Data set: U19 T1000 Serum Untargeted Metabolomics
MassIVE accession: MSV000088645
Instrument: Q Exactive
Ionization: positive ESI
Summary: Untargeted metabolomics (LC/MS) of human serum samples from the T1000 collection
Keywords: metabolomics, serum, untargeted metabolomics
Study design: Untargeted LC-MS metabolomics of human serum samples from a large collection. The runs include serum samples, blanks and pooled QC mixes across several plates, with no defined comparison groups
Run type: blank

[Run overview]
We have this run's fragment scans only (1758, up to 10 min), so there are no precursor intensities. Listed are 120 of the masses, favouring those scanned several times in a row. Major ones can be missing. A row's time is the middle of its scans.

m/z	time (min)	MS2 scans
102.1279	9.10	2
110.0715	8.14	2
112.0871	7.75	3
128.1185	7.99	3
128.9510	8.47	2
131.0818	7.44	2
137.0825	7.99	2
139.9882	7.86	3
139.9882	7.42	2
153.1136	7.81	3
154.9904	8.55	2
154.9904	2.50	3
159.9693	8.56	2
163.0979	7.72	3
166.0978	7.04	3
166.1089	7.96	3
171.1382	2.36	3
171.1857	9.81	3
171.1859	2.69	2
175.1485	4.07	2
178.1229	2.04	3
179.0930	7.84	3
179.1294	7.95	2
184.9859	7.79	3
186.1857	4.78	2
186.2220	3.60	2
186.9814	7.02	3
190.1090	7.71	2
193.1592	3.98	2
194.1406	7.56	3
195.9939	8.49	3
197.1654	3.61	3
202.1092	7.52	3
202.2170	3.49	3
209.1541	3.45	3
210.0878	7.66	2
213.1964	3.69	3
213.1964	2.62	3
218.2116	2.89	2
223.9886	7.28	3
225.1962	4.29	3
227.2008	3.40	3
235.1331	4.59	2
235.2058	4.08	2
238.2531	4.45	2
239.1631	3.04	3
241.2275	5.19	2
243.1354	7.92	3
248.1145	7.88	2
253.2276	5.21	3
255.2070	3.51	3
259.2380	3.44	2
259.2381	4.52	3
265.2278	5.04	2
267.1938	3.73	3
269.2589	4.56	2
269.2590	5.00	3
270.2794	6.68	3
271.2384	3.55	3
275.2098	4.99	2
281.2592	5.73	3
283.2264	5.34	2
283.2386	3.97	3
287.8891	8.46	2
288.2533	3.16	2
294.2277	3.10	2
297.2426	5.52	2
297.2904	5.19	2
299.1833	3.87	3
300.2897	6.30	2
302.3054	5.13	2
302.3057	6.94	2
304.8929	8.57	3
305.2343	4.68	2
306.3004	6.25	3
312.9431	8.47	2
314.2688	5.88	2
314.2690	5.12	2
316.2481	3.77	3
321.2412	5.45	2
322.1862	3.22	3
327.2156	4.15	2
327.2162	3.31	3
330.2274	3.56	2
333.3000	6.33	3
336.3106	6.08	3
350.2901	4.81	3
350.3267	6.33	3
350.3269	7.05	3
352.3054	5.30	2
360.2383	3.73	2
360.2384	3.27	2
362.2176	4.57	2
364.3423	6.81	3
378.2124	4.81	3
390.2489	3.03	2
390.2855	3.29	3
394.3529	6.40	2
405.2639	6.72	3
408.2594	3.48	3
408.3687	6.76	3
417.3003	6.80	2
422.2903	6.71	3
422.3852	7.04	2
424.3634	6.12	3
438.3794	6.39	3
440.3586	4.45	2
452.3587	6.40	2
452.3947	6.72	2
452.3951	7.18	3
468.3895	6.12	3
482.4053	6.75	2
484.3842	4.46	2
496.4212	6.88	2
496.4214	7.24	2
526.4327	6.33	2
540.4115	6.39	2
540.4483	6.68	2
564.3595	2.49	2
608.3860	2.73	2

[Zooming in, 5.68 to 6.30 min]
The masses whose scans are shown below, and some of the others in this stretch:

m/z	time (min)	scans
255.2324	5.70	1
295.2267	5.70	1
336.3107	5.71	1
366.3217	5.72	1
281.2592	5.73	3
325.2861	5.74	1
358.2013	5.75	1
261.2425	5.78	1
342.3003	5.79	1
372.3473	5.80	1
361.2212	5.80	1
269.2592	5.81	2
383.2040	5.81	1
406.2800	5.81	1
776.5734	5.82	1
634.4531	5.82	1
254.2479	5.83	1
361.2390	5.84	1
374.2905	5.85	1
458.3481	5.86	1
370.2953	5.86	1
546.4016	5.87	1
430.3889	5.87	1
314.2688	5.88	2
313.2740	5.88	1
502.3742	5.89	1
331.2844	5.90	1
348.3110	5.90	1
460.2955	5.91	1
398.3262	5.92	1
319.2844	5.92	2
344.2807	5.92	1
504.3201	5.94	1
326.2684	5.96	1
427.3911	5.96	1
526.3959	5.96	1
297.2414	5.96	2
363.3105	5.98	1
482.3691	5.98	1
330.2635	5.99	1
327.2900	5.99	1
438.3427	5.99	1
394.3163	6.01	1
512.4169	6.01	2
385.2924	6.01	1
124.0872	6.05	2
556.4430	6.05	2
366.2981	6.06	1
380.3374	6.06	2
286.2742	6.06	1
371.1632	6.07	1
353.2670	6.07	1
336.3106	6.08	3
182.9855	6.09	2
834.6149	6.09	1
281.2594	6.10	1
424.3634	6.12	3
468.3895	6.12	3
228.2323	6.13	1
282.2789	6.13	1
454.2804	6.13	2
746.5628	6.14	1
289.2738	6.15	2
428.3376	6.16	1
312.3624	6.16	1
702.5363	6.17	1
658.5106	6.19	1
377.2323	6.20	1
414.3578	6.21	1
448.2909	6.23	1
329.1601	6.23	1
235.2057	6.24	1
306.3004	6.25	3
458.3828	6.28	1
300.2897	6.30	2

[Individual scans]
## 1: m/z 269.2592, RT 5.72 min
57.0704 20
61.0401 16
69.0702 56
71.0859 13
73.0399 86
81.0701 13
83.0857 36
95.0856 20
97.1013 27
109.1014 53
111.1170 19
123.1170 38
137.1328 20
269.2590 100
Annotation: Best ion formula, uncertain: C16H33N2O+.
Annotated peaks: m/z 57.0704 C4H9+; m/z 69.0702 C5H9+; m/z 71.0859 C5H11+; m/z 73.0399 C2H5N2O+; m/z 81.0701 C6H9+; m/z 83.0857 C6H11+; m/z 95.0856 C7H11+; m/z 97.1013 C7H13+; m/z 109.1014 C8H13+; m/z 111.1170 C8H15+; m/z 137.1328 C10H17+; m/z 269.2590 C16H33N2O+ precursor

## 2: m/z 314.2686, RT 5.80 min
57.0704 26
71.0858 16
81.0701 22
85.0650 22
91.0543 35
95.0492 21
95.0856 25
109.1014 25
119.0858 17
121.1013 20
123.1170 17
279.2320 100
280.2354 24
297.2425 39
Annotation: Composition C18H36NO3+; not identified further.
Annotated peaks: m/z 57.0704 C4H9+; m/z 71.0858 C5H11+; m/z 81.0701 C6H9+; m/z 85.0650 C5H9O+; m/z 91.0543 C7H7+; m/z 95.0492 C6H7O+; m/z 95.0856 C7H11+; m/z 109.1014 C8H13+; m/z 119.0858 C9H11+; m/z 279.2320 C18H31O2+ (H2O + NH3 lost); m/z 297.2425 C18H33O3+ (NH3 lost)

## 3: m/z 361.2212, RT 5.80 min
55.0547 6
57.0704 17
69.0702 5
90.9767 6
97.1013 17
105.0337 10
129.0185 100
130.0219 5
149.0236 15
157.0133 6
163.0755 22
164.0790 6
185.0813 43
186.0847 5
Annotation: Tributyl citrate, CCCCOC(=O)CC(O)(CC(=O)OCCCC)C(=O)OCCCC or a close isomer (C18H32O7, [M+H]+).
Annotated peaks: m/z 55.0547 C4H7+; m/z 57.0704 C4H9+; m/z 69.0702 C5H9+; m/z 97.1013 C7H13+; m/z 105.0337 C7H5O+; m/z 129.0185 C5H5O4+; m/z 149.0236 C8H5O3+; m/z 157.0133 C6H5O5+; m/z 163.0755 C10H11O2+; m/z 185.0813 C9H13O4+
Possible structures for C18H32O7 [M+H]+ (probability): 0.38 Tributyl citrate, CCCCOC(=O)CC(O)(CC(=O)OCCCC)C(=O)OCCCC; 0.10 dibutyl 2-(1-butylperoxyethenyl)-2-hydroxybutanedioate, C=C(OOCCCC)C(O)(CC(=O)OCCCC)C(=O)OCCCC; 0.07 tris(2-methylpropyl) 2-hydroxypropane-1,2,3-tricarboxylate, CC(C)COC(=O)CC(O)(CC(=O)OCC(C)C)C(=O)OCC(C)C; 0.45 not listed

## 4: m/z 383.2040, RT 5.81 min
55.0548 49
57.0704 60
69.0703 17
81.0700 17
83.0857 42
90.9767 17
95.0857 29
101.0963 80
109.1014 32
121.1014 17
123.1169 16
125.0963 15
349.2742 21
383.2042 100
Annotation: Appears at about the same time as scan 3, and the two masses fit one molecule, C18H32O7, as [M+H]+ there and [M+Na]+ here. Tributyl citrate, CCCCOC(=O)CC(O)(CC(=O)OCCCC)C(=O)OCCCC or a close isomer (C18H32O7, [M+Na]+). Another ion of the same compound would help confirm this.
Annotated peaks: m/z 55.0548 C4H7+; m/z 57.0704 C4H9+; m/z 69.0703 C5H9+; m/z 81.0700 C6H9+; m/z 83.0857 C6H11+; m/z 95.0857 C7H11+; m/z 101.0963 C6H13O+; m/z 109.1014 C8H13+; m/z 125.0963 C8H13O+; m/z 383.2042 C18H32NaO7+ precursor

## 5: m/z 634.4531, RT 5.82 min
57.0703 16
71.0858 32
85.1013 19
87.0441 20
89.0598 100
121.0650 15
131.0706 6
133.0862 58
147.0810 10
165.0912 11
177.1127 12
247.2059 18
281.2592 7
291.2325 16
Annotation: C33H60O10, seen as [M+NH4]+. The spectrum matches Nonoxynol-9, CCCCCCCCCc1ccc(OCCOCCOCCOCCOCCOCCOCCOCCOCCO)cc1 (MSI level 2).
Annotated peaks: m/z 57.0703 C4H9+ from *CCCC; m/z 71.0858 C5H11+ from *CCCCC; m/z 85.1013 C6H13+ from *CCCCCC; m/z 87.0441 C4H7O2+; m/z 89.0598 C4H9O2+ from *CCOCCO; m/z 121.0650 C8H9O+; m/z 131.0706 C6H11O3+; m/z 133.0862 C6H13O3+ from *CCOCCOCCO; m/z 147.0810 C10H11O+; m/z 165.0912 C10H13O2+; m/z 177.1127 C8H17O4+ from *CCOCCOCCOCCO; m/z 247.2059 C17H27O+ from *CCOc1ccc(CCCCCCCCC)cc1; m/z 291.2325 C19H31O2+ from *CCOCCOc1ccc(CCCCCCCCC)cc1

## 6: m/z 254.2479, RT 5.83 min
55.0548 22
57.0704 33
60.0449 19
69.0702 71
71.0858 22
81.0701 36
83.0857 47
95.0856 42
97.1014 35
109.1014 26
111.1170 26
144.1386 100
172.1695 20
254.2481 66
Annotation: Composition C16H32NO+; not identified further.
Annotated peaks: m/z 55.0548 C4H7+; m/z 57.0704 C4H9+; m/z 60.0449 C2H6NO+; m/z 69.0702 C5H9+; m/z 71.0858 C5H11+; m/z 81.0701 C6H9+; m/z 83.0857 C6H11+; m/z 95.0856 C7H11+; m/z 97.1014 C7H13+; m/z 109.1014 C8H13+; m/z 111.1170 C8H15+; m/z 144.1386 C8H18NO+; m/z 172.1695 C10H22NO+ (C6H10 lost); m/z 254.2481 C16H32NO+ precursor

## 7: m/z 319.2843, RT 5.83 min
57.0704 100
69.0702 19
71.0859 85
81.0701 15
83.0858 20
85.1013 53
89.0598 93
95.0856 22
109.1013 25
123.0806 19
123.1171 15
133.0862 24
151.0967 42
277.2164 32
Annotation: Likely formula C18H38O4 ([M+H]+, ion C18H39O4+).
Annotated peaks: m/z 57.0704 C4H9+; m/z 69.0702 C5H9+; m/z 71.0859 C5H11+; m/z 81.0701 C6H9+; m/z 83.0858 C6H11+; m/z 85.1013 C6H13+; m/z 95.0856 C7H11+; m/z 109.1013 C8H13+; m/z 123.0806 C8H11O+; m/z 151.0967 C6H15O4+

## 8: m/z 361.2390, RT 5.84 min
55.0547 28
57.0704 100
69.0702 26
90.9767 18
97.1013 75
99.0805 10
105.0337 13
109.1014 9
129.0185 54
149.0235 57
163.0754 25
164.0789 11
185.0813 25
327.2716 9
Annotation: Likely formula C22H32O4 ([M+H]+, ion C22H33O4+).
Annotated peaks: m/z 55.0547 C4H7+; m/z 57.0704 C4H9+; m/z 69.0702 C5H9+; m/z 97.1013 C7H13+; m/z 99.0805 C6H11O+; m/z 105.0337 C7H5O+; m/z 109.1014 C8H13+; m/z 129.0185 C5H5O4+; m/z 149.0235 C8H5O3+; m/z 163.0754 C10H11O2+; m/z 185.0813 C9H13O4+

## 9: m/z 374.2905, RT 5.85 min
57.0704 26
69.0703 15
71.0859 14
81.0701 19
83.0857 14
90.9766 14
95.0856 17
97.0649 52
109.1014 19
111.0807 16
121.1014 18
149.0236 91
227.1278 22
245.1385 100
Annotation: By mass alone: 109.1014 C8H13+, 95.0856 C7H11+, 83.0857 C6H11+, 81.0701 C6H9+, 71.0859 C5H11+, 69.0703 C5H9+, 57.0704 C4H9+.

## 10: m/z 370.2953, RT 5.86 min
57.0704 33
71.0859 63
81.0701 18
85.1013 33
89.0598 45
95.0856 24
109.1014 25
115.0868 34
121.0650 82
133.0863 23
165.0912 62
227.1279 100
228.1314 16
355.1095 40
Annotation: Composition C21H40NO4+; not identified further.
Annotated peaks: m/z 57.0704 C4H9+; m/z 71.0859 C5H11+; m/z 81.0701 C6H9+; m/z 85.1013 C6H13+; m/z 95.0856 C7H11+; m/z 109.1014 C8H13+; m/z 121.0650 C8H9O+; m/z 165.0912 C10H13O2+; m/z 227.1279 C12H19O4+

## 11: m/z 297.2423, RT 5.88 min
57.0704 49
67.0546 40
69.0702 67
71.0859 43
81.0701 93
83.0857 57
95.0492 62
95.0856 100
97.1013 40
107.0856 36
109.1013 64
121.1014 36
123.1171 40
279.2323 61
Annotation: Composition C18H33O3+; not identified further.
Annotated peaks: m/z 57.0704 C4H9+; m/z 67.0546 C5H7+; m/z 69.0702 C5H9+; m/z 71.0859 C5H11+; m/z 81.0701 C6H9+; m/z 83.0857 C6H11+; m/z 95.0492 C6H7O+; m/z 95.0856 C7H11+; m/z 97.1013 C7H13+; m/z 107.0856 C8H11+; m/z 109.1013 C8H13+; m/z 279.2323 C18H31O2+ (H2O lost)

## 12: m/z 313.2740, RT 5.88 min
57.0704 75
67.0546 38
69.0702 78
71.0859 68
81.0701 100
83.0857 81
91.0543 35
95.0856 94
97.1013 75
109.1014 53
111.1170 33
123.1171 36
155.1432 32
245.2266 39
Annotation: Composition C19H37O3+; not identified further.
Annotated peaks: m/z 57.0704 C4H9+; m/z 67.0546 C5H7+; m/z 69.0702 C5H9+; m/z 71.0859 C5H11+; m/z 81.0701 C6H9+; m/z 83.0857 C6H11+; m/z 91.0543 C7H7+; m/z 95.0856 C7H11+; m/z 97.1013 C7H13+; m/z 109.1014 C8H13+; m/z 111.1170 C8H15+; m/z 155.1432 C10H19O+; m/z 245.2266 C18H29+

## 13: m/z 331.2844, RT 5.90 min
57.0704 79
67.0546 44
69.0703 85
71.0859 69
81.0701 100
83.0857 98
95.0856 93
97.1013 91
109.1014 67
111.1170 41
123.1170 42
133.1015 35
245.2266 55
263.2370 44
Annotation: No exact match. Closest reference: Nephromopsic acid, CCCCCCCCCCCCCC1OC(=O)C(C)C1C(=O)O ([M+CH3OH+H]+ 359.2792), shifted by -27.9949 (-CO). Formula C18H34O3, [M+CH3OH+H]+. The formula is firmer than the structure.
Annotated peaks: m/z 57.0704 C4H9+; m/z 67.0546 C5H7+; m/z 69.0703 C5H9+; m/z 71.0859 C5H11+; m/z 81.0701 C6H9+; m/z 83.0857 C6H11+; m/z 95.0856 C7H11+; m/z 97.1013 C7H13+; m/z 109.1014 C8H13+; m/z 111.1170 C8H15+; m/z 133.1015 C10H13+; m/z 245.2266 C18H29+; m/z 263.2370 C18H31O+

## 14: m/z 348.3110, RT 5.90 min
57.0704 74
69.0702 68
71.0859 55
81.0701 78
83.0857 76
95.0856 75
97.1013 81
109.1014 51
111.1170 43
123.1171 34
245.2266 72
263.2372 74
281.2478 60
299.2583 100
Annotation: Likely formula C19H38O4 ([M+NH4]+, ion C19H42NO4+).
Annotated peaks: m/z 57.0704 C4H9+; m/z 69.0702 C5H9+; m/z 71.0859 C5H11+; m/z 81.0701 C6H9+; m/z 83.0857 C6H11+; m/z 95.0856 C7H11+; m/z 97.1013 C7H13+; m/z 109.1014 C8H13+; m/z 111.1170 C8H15+; m/z 245.2266 C18H29+; m/z 263.2372 C18H31O+; m/z 281.2478 C18H33O2+; m/z 299.2583 C18H35O3+
Possible structures for C19H38O4 [M+NH4]+ (probability): 0.23 9-hydroxy-10-methoxyoctadecanoic acid, CCCCCCCCC(OC)C(O)CCCCCCCC(=O)O; 0.08 methyl 9,18-dihydroxyoctadecanoate, COC(=O)CCCCCCCC(O)CCCCCCCCCO; 0.07 10-hydroxy-9-methoxyoctadecanoic acid, CCCCCCCCC(O)C(CCCCCCCC(=O)O)OC; 0.04 methyl 10,18-dihydroxyoctadecanoate, COC(=O)CCCCCCCCC(O)CCCCCCCCO; 0.58 not listed

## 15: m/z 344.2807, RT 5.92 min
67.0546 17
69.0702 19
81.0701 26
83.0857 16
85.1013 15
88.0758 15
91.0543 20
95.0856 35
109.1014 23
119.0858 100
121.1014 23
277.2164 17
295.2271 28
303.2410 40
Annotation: Composition C19H38NO4+; not identified further.
Annotated peaks: m/z 67.0546 C5H7+; m/z 69.0702 C5H9+; m/z 81.0701 C6H9+; m/z 83.0857 C6H11+; m/z 85.1013 C6H13+; m/z 91.0543 C7H7+; m/z 95.0856 C7H11+; m/z 109.1014 C8H13+; m/z 119.0858 C9H11+; m/z 277.2164 C18H29O2+; m/z 295.2271 C18H31O3+

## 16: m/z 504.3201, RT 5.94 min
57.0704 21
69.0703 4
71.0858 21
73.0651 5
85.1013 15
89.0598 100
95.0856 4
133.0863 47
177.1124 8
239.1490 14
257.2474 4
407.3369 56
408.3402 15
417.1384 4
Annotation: [M+NH4]+ of C22H46O9S; probably C12-alkyl-5-ethoxy-sulfate, CCCCCCCCCCCCOCCOCCOCCOCCOCCOS(=O)(=O)O or a near isomer.
Annotated peaks: m/z 57.0704 C4H9+; m/z 69.0703 C5H9+; m/z 71.0858 C5H11+; m/z 73.0651 C4H9O+; m/z 85.1013 C6H13+; m/z 89.0598 C4H9O2+; m/z 133.0863 C6H13O3+; m/z 177.1124 C8H17O4+; m/z 239.1490 C10H23O6+; m/z 407.3369 C22H47O6+ (H3NO3S lost)

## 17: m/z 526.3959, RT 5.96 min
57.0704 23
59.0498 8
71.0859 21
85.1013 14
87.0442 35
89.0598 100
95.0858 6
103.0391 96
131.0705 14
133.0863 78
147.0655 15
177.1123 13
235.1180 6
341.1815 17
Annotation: Likely formula C26H52O9 ([M+NH4]+, ion C26H56NO9+).
Annotated peaks: m/z 57.0704 C4H9+; m/z 59.0498 C3H7O+; m/z 71.0859 C5H11+; m/z 85.1013 C6H13+; m/z 87.0442 C4H7O2+; m/z 89.0598 C4H9O2+; m/z 95.0858 C7H11+; m/z 103.0391 C4H7O3+; m/z 131.0705 C6H11O3+; m/z 133.0863 C6H13O3+; m/z 147.0655 C6H11O4+; m/z 177.1123 C8H17O4+; m/z 235.1180 C10H19O6+; m/z 341.1815 C14H29O9+
Possible structures for C26H52O9 [M+NH4]+ (probability): 0.12 CCCCCCCCCCCCOC(=O)COCCOCCOCCOCCOCCOCCO (in silico); 0.88 not listed

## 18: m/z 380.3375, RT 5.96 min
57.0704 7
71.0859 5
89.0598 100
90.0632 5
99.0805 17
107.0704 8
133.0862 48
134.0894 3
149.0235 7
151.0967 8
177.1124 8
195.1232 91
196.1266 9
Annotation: Tentatively 3,6,9,12-Tetraoxatetracosan-1-ol, CCCCCCCCCCCCOCCOCCOCCOCCO or a related isomer (C20H42O5, [M+NH4]+).
Annotated peaks: m/z 57.0704 C4H9+; m/z 71.0859 C5H11+; m/z 99.0805 C6H11O+; m/z 107.0704 C4H11O3+; m/z 151.0967 C6H15O4+; m/z 195.1232 C8H19O5+

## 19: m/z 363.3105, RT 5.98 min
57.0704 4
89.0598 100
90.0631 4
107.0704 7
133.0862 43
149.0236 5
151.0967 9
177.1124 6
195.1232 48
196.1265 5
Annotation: Appears at about the same time as scan 18, and together they fit one molecule, C20H42O5, as [M+NH4]+ there and [M+H]+ here. So this ion is probably C20H43O5+.
Annotated peaks: m/z 57.0704 C4H9+; m/z 107.0704 C4H11O3+; m/z 151.0967 C6H15O4+; m/z 195.1232 C8H19O5+

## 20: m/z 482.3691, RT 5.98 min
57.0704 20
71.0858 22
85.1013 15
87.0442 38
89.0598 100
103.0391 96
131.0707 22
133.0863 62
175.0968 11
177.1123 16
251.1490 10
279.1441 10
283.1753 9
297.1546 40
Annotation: Likely formula C24H48O8 ([M+NH4]+, ion C24H52NO8+).
Annotated peaks: m/z 57.0704 C4H9+; m/z 71.0858 C5H11+; m/z 85.1013 C6H13+; m/z 87.0442 C4H7O2+; m/z 89.0598 C4H9O2+; m/z 103.0391 C4H7O3+; m/z 131.0707 C6H11O3+; m/z 133.0863 C6H13O3+; m/z 175.0968 C8H15O4+; m/z 177.1123 C8H17O4+; m/z 251.1490 C11H23O6+; m/z 283.1753 C12H27O7+; m/z 297.1546 C12H25O8+

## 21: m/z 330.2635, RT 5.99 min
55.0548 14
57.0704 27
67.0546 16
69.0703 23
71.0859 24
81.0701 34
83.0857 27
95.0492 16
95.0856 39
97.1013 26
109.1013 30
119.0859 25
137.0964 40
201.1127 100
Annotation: Best ion formula, uncertain: C18H36NO4+.
Annotated peaks: m/z 55.0548 C4H7+; m/z 57.0704 C4H9+; m/z 67.0546 C5H7+; m/z 69.0703 C5H9+; m/z 71.0859 C5H11+; m/z 81.0701 C6H9+; m/z 83.0857 C6H11+; m/z 95.0492 C6H7O+; m/z 95.0856 C7H11+; m/z 97.1013 C7H13+; m/z 109.1013 C8H13+; m/z 119.0859 C9H11+; m/z 137.0964 C9H13O+; m/z 201.1127 C10H17O4+

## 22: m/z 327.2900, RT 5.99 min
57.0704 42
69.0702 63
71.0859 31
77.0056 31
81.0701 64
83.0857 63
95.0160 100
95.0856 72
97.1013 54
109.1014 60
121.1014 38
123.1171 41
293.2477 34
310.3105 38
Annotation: Composition C20H39O3+; not identified further.
Annotated peaks: m/z 57.0704 C4H9+; m/z 69.0702 C5H9+; m/z 71.0859 C5H11+; m/z 81.0701 C6H9+; m/z 83.0857 C6H11+; m/z 95.0856 C7H11+; m/z 97.1013 C7H13+; m/z 109.1014 C8H13+; m/z 293.2477 C19H33O2+

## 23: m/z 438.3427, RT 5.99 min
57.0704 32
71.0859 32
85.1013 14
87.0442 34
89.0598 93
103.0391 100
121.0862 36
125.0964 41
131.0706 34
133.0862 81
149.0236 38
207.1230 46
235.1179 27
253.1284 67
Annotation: Likely formula C22H44O7 ([M+NH4]+, ion C22H48NO7+).
Annotated peaks: m/z 57.0704 C4H9+; m/z 71.0859 C5H11+; m/z 85.1013 C6H13+; m/z 87.0442 C4H7O2+; m/z 89.0598 C4H9O2+; m/z 103.0391 C4H7O3+; m/z 125.0964 C8H13O+; m/z 131.0706 C6H11O3+; m/z 133.0862 C6H13O3+; m/z 207.1230 C9H19O5+; m/z 235.1179 C10H19O6+; m/z 253.1284 C10H21O7+

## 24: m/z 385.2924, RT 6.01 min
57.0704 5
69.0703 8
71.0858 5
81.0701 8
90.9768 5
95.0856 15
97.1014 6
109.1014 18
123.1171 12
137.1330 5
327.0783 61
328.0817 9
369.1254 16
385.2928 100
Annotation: Comes out with scan 18, and together they fit one molecule, C20H42O5, as [M+NH4]+ there and [M+Na]+ here. That would make the ion C20H42NaO5+.

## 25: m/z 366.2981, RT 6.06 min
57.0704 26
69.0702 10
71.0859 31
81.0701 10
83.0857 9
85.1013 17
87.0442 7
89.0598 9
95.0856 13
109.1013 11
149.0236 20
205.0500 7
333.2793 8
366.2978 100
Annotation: Best ion formula, uncertain: C20H41NNaO3+. Another ion of the same compound would help confirm this.
Annotated peaks: m/z 57.0704 C4H9+; m/z 69.0702 C5H9+; m/z 71.0859 C5H11+; m/z 81.0701 C6H9+; m/z 83.0857 C6H11+; m/z 85.1013 C6H13+; m/z 87.0442 C4H7O2+; m/z 95.0856 C7H11+; m/z 109.1013 C8H13+; m/z 366.2978 C20H41NNaO3+ precursor

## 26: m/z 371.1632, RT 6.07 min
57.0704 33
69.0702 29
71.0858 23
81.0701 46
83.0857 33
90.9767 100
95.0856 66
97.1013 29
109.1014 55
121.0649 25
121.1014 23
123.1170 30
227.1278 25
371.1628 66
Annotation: By mass alone: 109.1014 C8H13+, 97.1013 C7H13+, 95.0856 C7H11+, 83.0857 C6H11+, 81.0701 C6H9+, 71.0858 C5H11+, 69.0702 C5H9+, 57.0704 C4H9+.

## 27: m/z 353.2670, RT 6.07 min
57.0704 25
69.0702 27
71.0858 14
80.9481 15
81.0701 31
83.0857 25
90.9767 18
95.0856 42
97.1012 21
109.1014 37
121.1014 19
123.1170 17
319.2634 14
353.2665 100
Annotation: By mass alone: 109.1014 C8H13+, 97.1012 C7H13+, 95.0856 C7H11+, 83.0857 C6H11+, 81.0701 C6H9+, 71.0858 C5H11+, 69.0702 C5H9+, 57.0704 C4H9+.

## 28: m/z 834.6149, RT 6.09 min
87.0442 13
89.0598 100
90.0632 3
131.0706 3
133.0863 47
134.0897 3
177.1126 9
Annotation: Tentatively CCCCCCCCCCCCCOCCOCCOCCOCCOCCOCCOCCOCCOCCOCCOCCOCCOCCOCCO or a related isomer (C41H84O15, [M+NH4]+).
Annotated peaks: m/z 87.0442 C4H7O2+; m/z 89.0598 C4H9O2+; m/z 133.0863 C6H13O3+; m/z 177.1126 C8H17O4+
Possible structures for C41H84O15 [M+NH4]+ (probability): 0.37 CCCCCCCCCCCCCOCCOCCOCCOCCOCCOCCOCCOCCOCCOCCOCCOCCOCCOCCO; 0.05 CC(C)CCCCCCCCCCOCCOCCOCCOCCOCCOCCOCCOCCOCCOCCOCCOCCOCCOCCO; 0.58 not listed

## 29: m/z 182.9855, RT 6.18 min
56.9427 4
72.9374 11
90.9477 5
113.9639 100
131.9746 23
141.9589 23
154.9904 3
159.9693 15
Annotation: Likely inorganic or metal-containing ion.

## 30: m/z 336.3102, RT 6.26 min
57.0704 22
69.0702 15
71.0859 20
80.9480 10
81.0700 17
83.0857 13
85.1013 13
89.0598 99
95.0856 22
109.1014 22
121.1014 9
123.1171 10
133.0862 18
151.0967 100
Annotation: [M+NH4]+ of C18H38O4; probably Triethylene Glycol Monododecyl Ether, CCCCCCCCCCCCOCCOCCOCCO or a near isomer.
Annotated peaks: m/z 57.0704 C4H9+; m/z 69.0702 C5H9+; m/z 71.0859 C5H11+; m/z 81.0700 C6H9+; m/z 83.0857 C6H11+; m/z 85.1013 C6H13+; m/z 95.0856 C7H11+; m/z 109.1014 C8H13+; m/z 151.0967 C6H15O4+
Possible structures for C18H38O4 [M+NH4]+ (probability): 0.49 Triethylene Glycol Monododecyl Ether, CCCCCCCCCCCCOCCOCCOCCO; 0.51 not listed

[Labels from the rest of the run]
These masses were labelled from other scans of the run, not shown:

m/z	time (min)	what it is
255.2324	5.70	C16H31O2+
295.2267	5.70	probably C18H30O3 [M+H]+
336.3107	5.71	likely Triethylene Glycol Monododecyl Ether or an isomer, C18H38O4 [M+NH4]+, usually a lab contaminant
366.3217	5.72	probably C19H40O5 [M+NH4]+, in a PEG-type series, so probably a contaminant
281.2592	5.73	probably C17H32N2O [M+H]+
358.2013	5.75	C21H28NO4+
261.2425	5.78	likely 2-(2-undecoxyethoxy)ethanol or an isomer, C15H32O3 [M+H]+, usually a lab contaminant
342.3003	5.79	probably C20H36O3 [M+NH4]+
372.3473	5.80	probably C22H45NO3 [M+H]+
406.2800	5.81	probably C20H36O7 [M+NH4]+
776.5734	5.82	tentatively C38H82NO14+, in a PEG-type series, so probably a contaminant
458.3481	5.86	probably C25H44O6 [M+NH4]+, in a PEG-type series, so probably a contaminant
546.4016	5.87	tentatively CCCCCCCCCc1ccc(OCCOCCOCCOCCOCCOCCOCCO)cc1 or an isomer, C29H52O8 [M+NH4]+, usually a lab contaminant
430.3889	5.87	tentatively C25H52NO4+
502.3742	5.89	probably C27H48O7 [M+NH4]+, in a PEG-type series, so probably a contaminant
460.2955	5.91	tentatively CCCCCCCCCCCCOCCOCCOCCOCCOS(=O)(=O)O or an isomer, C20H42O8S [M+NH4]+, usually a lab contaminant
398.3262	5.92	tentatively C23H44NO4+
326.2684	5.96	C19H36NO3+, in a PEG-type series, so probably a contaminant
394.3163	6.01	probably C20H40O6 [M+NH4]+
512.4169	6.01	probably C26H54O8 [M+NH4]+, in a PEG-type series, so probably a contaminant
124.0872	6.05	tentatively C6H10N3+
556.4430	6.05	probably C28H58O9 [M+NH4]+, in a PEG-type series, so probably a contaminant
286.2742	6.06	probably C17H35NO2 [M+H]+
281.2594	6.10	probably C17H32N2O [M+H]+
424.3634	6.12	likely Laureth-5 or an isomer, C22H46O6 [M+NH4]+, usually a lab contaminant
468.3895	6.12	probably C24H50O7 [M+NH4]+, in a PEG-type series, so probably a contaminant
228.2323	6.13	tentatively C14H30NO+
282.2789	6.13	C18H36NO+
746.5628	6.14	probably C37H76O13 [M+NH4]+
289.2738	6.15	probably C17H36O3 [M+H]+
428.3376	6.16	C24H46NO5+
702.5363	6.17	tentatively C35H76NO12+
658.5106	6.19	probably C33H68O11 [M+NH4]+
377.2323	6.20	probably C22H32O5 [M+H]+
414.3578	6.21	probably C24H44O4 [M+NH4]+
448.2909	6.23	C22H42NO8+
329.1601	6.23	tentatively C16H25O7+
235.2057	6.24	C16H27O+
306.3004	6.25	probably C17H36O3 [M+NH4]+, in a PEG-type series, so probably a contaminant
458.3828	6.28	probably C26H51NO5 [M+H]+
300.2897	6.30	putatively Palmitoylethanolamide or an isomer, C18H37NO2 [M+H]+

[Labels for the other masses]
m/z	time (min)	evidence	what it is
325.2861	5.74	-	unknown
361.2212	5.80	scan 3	Tributyl citrate or an isomer, C18H32O7 [M+H]+, usually a lab contaminant
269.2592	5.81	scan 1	tentatively C16H33N2O+
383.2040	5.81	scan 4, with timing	probably [M+Na]+ of the molecule that gives 361.2212 (Tributyl citrate or an isomer), usually a lab contaminant
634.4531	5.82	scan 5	putatively Nonoxynol-9, C33H60O10 [M+NH4]+, usually a lab contaminant
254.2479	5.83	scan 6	C16H32NO+
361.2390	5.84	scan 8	probably C22H32O4 [M+H]+
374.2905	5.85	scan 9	unknown
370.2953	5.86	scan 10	C21H40NO4+, in a PEG-type series, so probably a contaminant
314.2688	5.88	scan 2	C18H36NO3+
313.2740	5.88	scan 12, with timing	probably [M+H-H2O]+ of the molecule that gives 348.3110 (C19H38O4)
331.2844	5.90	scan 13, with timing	probably [M+H]+ of the molecule that gives 348.3110 (C19H38O4)
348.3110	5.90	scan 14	probably C19H38O4 [M+NH4]+
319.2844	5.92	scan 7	probably C18H38O4 [M+H]+
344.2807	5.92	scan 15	C19H38NO4+
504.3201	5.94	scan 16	likely C12-alkyl-5-ethoxy-sulfate or an isomer, C22H46O9S [M+NH4]+, usually a lab contaminant
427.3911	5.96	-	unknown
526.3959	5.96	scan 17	probably C26H52O9 [M+NH4]+
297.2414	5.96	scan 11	C18H33O3+
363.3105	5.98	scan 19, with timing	probably [M+H]+ of the molecule that gives 380.3374 (tentatively 3,6,9,12-Tetraoxatetracosan-1-ol or an isomer), usually a lab contaminant
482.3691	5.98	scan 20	probably C24H48O8 [M+NH4]+
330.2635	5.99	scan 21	tentatively C18H36NO4+
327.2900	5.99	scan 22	C20H39O3+
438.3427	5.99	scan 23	probably C22H44O7 [M+NH4]+
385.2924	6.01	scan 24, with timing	probably [M+Na]+ of the molecule that gives 380.3374 (tentatively 3,6,9,12-Tetraoxatetracosan-1-ol or an isomer), usually a lab contaminant
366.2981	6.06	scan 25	tentatively C20H41NNaO3+
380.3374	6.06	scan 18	tentatively 3,6,9,12-Tetraoxatetracosan-1-ol or an isomer, C20H42O5 [M+NH4]+, usually a lab contaminant
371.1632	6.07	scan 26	unknown
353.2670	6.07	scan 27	unknown
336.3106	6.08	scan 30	likely Triethylene Glycol Monododecyl Ether or an isomer, C18H38O4 [M+NH4]+, usually a lab contaminant
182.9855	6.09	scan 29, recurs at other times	probably an inorganic or metal-containing ion (perhaps background, or a peak's tail)
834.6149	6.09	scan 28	tentatively CCCCCCCCCCCCCOCCOCCOCCOCCOCCOCCOCCOCCOCCOCCOCCOCCOCCOCCO or an isomer, C41H84O15 [M+NH4]+, usually a lab contaminant
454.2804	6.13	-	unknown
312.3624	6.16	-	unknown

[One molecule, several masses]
- At 5.80 min, 2 masses probably come from one molecule, Tributyl citrate or an isomer (C18H32O7), usually a lab contaminant: 361.2212 [M+H]+ and 383.2040 [M+Na]+.
- At 5.90 min, 3 masses probably come from one molecule, C19H38O4: 348.3110 [M+NH4]+, 331.2844 [M+H]+ and 313.2740 [M+H-H2O]+.
- At 6.06 min, 3 masses probably come from one molecule, tentatively 3,6,9,12-Tetraoxatetracosan-1-ol or an isomer (C20H42O5), usually a lab contaminant: 380.3374 [M+NH4]+, 363.3105 [M+H]+ and 385.2924 [M+Na]+.